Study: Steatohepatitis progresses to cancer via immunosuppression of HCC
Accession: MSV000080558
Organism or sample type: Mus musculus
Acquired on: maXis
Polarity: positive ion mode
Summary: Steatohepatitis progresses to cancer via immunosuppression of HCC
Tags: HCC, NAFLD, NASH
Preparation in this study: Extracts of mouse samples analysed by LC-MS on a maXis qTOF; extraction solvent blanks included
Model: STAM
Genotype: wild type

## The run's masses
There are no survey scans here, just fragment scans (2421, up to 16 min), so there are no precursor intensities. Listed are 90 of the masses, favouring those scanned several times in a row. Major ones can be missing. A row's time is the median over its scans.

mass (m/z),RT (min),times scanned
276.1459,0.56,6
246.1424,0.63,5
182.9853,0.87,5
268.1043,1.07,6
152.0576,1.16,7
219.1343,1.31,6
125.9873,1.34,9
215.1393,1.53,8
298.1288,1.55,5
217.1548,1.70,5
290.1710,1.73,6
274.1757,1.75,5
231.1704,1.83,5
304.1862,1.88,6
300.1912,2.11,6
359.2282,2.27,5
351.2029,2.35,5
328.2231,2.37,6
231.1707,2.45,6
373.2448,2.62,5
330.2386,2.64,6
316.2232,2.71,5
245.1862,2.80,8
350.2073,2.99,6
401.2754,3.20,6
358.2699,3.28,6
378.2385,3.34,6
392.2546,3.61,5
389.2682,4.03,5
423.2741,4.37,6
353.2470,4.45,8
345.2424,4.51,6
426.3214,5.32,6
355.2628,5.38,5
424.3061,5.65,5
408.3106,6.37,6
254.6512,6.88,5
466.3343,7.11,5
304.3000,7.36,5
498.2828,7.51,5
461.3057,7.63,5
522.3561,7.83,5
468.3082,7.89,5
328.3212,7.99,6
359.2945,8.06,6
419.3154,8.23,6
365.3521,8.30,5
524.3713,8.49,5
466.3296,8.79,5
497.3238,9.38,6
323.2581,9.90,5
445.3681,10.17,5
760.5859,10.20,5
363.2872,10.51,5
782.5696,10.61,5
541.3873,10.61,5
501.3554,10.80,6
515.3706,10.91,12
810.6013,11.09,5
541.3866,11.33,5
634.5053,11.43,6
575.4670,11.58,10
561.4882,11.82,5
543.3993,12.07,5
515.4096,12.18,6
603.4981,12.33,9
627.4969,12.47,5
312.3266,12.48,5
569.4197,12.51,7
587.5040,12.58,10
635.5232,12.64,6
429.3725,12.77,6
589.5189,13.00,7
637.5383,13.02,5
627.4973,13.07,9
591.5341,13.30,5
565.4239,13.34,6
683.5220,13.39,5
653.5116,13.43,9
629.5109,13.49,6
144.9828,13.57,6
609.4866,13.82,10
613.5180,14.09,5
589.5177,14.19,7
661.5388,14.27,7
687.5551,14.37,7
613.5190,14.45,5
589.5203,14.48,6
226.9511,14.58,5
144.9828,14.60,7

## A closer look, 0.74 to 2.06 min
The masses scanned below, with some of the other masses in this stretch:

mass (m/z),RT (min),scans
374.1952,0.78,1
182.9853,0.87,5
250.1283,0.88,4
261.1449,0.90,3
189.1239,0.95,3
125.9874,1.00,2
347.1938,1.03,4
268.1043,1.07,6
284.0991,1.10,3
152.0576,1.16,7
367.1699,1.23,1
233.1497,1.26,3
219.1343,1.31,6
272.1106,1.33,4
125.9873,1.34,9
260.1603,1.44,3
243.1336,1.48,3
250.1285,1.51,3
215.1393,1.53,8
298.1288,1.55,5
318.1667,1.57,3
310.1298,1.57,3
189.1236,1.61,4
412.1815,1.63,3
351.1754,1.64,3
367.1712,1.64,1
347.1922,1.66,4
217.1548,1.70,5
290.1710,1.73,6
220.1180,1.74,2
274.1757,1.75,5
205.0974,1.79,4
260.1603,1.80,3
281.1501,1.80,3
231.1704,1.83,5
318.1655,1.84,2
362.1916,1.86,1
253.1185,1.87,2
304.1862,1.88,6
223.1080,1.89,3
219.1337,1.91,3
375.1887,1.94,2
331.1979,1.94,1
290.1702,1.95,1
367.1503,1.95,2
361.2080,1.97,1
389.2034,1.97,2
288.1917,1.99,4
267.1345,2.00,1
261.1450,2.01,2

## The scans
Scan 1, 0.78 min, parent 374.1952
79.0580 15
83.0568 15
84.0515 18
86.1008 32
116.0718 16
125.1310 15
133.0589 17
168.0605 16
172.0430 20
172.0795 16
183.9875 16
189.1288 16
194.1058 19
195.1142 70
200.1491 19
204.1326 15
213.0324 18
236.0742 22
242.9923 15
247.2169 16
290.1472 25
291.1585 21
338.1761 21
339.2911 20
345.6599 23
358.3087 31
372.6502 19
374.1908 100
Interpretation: Neutral losses: 2 H2O to 338.1761. By mass alone: 116.0718 C5H10NO2+. Formula: undetermined. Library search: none.

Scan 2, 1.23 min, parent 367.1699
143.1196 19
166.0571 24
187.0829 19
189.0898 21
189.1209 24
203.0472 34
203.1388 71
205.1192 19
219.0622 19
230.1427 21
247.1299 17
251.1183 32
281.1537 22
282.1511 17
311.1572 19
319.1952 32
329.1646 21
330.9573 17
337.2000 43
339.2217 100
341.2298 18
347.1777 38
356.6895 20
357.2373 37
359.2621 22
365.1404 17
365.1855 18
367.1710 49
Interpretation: Neutral losses: C6H10O5 to 205.1192. Formula: undetermined. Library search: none.

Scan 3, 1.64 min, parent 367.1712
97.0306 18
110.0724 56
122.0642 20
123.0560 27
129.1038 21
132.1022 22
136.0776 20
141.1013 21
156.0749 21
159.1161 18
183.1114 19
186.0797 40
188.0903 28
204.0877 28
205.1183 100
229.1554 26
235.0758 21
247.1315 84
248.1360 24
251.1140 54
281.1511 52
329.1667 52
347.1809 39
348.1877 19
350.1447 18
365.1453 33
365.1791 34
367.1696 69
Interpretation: Neutral losses: NH3 to 350.1447, C6H10O5 to 205.1183. By mass alone: 123.0560 C6H7N2O+. Candidate ion formulas, none certain: C15H23N6O5+ 0.10. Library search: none.

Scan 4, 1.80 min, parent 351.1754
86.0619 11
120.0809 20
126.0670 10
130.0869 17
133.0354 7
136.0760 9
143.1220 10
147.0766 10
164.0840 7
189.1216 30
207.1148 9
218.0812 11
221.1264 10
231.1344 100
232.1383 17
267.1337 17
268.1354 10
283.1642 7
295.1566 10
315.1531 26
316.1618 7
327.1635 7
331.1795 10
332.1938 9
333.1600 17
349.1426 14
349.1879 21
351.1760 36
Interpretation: Tentative composition C14H27N2O8+. This spectrum alone may not be enough to confirm it.
Fragment ions: 351.1760 = C14H27N2O8+ (precursor) | 267.1337 = C13H19N2O4+ | 231.1344 = C10H19N2O4+ | 218.0812 = C12H12NO3+ | 147.0766 = C5H11N2O3+ | 136.0760 = C8H10NO+ | 130.0869 = C6H12NO2+ | 120.0809 = C8H10N+

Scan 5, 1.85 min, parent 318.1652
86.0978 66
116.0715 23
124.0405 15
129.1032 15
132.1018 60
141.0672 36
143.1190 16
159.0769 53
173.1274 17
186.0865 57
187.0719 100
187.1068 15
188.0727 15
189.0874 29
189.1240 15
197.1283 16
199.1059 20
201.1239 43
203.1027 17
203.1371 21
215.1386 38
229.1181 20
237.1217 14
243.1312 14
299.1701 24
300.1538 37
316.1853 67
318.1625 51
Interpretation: Neutral losses: C5H7NO3 to 189.1240. By mass alone: 159.0769 C6H11N2O3+, 143.1190 C7H15N2O+, 129.1032 C6H13N2O+, 124.0405 C6H6NO2+, 116.0715 C5H10NO2+. Formula: undetermined. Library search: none.

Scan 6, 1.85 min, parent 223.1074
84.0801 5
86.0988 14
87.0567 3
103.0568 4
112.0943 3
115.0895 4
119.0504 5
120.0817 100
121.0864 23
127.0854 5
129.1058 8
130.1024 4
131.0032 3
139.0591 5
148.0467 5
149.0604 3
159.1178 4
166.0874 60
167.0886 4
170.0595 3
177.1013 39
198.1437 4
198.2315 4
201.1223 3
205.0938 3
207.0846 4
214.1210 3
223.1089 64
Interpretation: Likely Glycyl-phenylalanine, NCC(=O)NC(Cc1ccccc1)C(=O)O or a close isomer (C11H14N2O3, [M+H]+). Likely class: Carboxylic acids and derivatives. A better scan would help confirm this.
Fragment ions: 223.1089 = C11H15N2O3+ (precursor) | 166.0874 = C9H12NO2+ | 120.0817 = C8H10N+ | 119.0504 = C8H7O+ | 84.0801 = C5H10N+

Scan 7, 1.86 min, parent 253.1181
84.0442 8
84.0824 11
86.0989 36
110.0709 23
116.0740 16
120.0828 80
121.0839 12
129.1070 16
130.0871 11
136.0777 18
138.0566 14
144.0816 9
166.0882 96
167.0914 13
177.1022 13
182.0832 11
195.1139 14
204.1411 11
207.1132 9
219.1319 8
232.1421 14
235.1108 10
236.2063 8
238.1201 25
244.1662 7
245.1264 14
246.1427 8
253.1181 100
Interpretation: The ion is C12H17N2O4+. A better scan would help confirm this. Much of the strong signal is not assigned to this ion.

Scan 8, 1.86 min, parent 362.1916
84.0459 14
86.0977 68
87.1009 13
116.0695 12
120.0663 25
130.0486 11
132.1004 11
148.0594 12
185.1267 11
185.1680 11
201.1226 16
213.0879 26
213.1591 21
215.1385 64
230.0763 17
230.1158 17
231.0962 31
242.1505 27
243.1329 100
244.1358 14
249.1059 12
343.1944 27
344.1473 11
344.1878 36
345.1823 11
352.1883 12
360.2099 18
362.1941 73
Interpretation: Tentative composition C15H28N3O7+. A better scan would help confirm this.

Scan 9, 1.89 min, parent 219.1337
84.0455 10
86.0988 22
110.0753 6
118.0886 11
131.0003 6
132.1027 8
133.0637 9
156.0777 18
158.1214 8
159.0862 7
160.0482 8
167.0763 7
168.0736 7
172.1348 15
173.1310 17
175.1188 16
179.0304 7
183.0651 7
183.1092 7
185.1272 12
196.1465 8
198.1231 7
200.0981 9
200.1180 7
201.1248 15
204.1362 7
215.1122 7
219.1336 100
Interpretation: Tentative composition C9H19N2O4+.

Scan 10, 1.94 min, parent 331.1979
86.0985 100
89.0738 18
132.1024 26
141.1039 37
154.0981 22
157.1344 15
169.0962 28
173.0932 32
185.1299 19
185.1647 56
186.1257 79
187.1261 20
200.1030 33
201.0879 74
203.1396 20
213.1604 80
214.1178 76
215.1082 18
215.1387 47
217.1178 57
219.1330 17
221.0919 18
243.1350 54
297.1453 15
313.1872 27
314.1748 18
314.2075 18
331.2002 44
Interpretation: Ion C14H27N4O5+, likely [M+H]+ of C14H26N4O5; structure open.
Fragment ions: 331.2002 = C14H27N4O5+ (precursor) | 313.1872 = C14H25N4O4+ | 243.1350 = C11H19N2O4+ | 221.0919 = C11H13N2O3+ | 215.1387 = C10H19N2O3+ | 213.1604 = C11H21N2O2+ | 203.1396 = C9H19N2O3+ | 201.0879 = C8H13N2O4+ | 200.1030 = C8H14N3O3+ | 185.1647 = C10H21N2O+ | 185.1299 = C9H17N2O2+ | 173.0932 = C7H13N2O3+ | 157.1344 = C8H17N2O+ | 154.0981 = C7H12N3O+ | 132.1024 = C6H14NO2+

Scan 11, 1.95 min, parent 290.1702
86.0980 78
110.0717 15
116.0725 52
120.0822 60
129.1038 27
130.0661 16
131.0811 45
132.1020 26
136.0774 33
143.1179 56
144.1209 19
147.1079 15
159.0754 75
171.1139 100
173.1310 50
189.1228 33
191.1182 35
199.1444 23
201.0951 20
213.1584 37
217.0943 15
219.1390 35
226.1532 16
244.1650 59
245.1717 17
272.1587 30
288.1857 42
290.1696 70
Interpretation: Neutral losses: CH2O2 to 244.1650. By mass alone: 131.0811 C5H11N2O2+, 130.0661 C9H8N+. Possible markers: 130.0661 (indole methylene). Formula: undetermined. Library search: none.

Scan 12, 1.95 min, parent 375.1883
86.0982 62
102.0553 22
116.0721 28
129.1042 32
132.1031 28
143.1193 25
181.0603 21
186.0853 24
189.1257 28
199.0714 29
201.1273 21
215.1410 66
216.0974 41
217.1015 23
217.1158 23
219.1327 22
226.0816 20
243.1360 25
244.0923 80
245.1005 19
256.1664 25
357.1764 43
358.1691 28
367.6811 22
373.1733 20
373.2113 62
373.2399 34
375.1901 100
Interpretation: Tentative composition C15H27N4O7+. A better scan would help confirm this.

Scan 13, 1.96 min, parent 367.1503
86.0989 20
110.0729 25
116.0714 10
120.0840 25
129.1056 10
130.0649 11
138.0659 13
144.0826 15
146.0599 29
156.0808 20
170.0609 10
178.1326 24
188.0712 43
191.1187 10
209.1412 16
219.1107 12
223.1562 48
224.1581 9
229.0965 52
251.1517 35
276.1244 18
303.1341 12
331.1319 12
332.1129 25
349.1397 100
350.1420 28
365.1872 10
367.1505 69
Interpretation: Tentative composition C17H23N2O7+.
Fragment ions: 367.1505 = C17H23N2O7+ (precursor) | 349.1397 = C17H21N2O6+ | 332.1129 = C17H18NO6+ | 303.1341 = C16H19N2O4+ | 276.1244 = C15H18NO4+ | 251.1517 = C14H21NO3+• | 223.1562 = C13H21NO2+• | 209.1412 = C12H19NO2+• | 191.1187 = C11H15N2O+ | 188.0712 = C11H10NO2+ | 170.0609 = C11H8NO+ | 156.0808 = C11H10N+ | 146.0599 = C9H8NO+ | 130.0649 = C9H8N+ | 116.0714 = C5H10NO2+

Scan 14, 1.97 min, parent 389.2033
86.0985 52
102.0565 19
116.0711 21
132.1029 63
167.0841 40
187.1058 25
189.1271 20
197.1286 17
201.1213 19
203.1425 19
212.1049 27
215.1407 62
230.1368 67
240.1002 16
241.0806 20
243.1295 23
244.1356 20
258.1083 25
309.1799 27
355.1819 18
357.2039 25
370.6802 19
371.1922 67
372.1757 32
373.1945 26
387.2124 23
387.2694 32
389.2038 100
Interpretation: Tentative composition C16H29N4O7+. A better scan would help confirm this.

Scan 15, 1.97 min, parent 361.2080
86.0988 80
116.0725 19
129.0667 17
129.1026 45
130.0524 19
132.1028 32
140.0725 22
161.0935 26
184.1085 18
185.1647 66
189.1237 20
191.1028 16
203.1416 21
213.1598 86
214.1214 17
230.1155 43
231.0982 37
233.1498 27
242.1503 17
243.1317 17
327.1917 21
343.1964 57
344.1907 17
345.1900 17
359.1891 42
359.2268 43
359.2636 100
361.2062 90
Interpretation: By mass alone: 132.1028 C6H14NO2+. Formula: undetermined. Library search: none.

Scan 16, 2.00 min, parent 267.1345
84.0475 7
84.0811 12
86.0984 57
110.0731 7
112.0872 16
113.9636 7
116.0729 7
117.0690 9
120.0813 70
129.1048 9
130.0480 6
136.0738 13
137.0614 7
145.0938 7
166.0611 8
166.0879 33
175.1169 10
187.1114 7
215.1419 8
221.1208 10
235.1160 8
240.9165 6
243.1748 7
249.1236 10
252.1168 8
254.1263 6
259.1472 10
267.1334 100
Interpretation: Tentatively H-Thr-Phe-OH, CC(O)C(N)C(=O)NC(Cc1ccccc1)C(=O)O or a related isomer (C13H18N2O4, [M+H]+).

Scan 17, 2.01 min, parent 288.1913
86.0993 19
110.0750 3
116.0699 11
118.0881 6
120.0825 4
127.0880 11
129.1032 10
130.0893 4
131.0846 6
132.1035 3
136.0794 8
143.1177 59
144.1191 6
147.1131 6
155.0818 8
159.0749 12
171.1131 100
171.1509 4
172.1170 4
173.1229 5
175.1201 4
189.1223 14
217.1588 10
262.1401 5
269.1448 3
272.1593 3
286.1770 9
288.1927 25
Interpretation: Ion C13H26N3O4+, likely [M+H]+ of C13H25N3O4; structure open. A better scan would help confirm this.
Fragment ions: 288.1927 = C13H26N3O4+ (precursor) | 171.1131 = C8H15N2O2+ | 155.0818 = C7H11N2O2+ | 147.1131 = C6H15N2O2+ | 143.1177 = C7H15N2O+ | 129.1032 = C6H13N2O+
Ranked candidates for C13H25N3O4 [M+H]+: Gly-Ile-Val, CCC(C)C(NC(=O)CN)C(=O)NC(C(=O)O)C(C)C, p=15% | Gly-Leu-Val, CC(C)CC(NC(=O)CN)C(=O)NC(C(=O)O)C(C)C, p=6% | Leu-Gly-Val, CC(C)CC(N)C(=O)NCC(=O)NC(C(=O)O)C(C)C, p=4% | other, p=75%

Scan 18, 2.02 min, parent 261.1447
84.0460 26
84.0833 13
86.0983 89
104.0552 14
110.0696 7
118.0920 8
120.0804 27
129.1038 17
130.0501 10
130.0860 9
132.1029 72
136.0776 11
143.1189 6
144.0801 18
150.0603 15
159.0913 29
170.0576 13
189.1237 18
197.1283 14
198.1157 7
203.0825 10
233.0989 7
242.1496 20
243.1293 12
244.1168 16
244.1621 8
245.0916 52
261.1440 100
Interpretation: The ion is C11H21N2O5+. A better scan would help confirm this.

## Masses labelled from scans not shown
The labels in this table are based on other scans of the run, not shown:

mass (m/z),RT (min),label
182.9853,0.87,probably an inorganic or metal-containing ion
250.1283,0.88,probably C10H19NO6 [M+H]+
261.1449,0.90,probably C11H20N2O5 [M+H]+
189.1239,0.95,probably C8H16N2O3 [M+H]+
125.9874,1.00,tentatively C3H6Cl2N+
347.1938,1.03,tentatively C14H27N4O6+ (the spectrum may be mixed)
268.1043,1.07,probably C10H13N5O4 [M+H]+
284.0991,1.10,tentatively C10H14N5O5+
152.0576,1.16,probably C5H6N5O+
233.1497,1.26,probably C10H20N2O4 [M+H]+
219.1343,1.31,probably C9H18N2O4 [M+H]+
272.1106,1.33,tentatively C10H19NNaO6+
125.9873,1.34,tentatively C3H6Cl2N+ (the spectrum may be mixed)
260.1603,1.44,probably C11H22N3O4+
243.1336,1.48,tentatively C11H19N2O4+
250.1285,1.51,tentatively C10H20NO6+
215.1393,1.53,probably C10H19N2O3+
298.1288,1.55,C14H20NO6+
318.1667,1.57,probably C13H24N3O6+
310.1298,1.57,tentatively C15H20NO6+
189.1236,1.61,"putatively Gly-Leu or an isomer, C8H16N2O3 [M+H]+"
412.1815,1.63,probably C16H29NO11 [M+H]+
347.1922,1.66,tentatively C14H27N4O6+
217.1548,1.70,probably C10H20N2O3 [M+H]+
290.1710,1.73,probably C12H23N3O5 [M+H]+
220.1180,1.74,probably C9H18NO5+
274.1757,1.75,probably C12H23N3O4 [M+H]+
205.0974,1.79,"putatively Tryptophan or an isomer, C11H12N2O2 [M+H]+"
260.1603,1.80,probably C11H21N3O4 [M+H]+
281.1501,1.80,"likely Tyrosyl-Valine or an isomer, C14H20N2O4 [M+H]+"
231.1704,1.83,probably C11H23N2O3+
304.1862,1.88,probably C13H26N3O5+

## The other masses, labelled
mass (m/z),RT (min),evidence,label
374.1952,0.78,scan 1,not assigned
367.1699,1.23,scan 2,not assigned
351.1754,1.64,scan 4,tentatively C14H27N2O8+
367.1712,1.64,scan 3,not assigned
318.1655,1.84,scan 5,not assigned
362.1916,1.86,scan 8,tentatively C15H28N3O7+
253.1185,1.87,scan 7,probably C12H17N2O4+ (the spectrum may be mixed)
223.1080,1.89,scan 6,"likely Glycyl-phenylalanine or an isomer, C11H14N2O3 [M+H]+"
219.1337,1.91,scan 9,tentatively C9H19N2O4+
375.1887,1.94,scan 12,tentatively C15H27N4O7+
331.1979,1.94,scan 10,probably C14H26N4O5 [M+H]+
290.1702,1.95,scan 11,not assigned
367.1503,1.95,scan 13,tentatively C17H23N2O7+
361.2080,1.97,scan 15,not assigned
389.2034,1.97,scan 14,tentatively C16H29N4O7+
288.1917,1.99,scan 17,probably C13H25N3O4 [M+H]+
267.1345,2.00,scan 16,"tentatively H-Thr-Phe-OH or an isomer, C13H18N2O4 [M+H]+"
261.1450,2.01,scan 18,probably C11H21N2O5+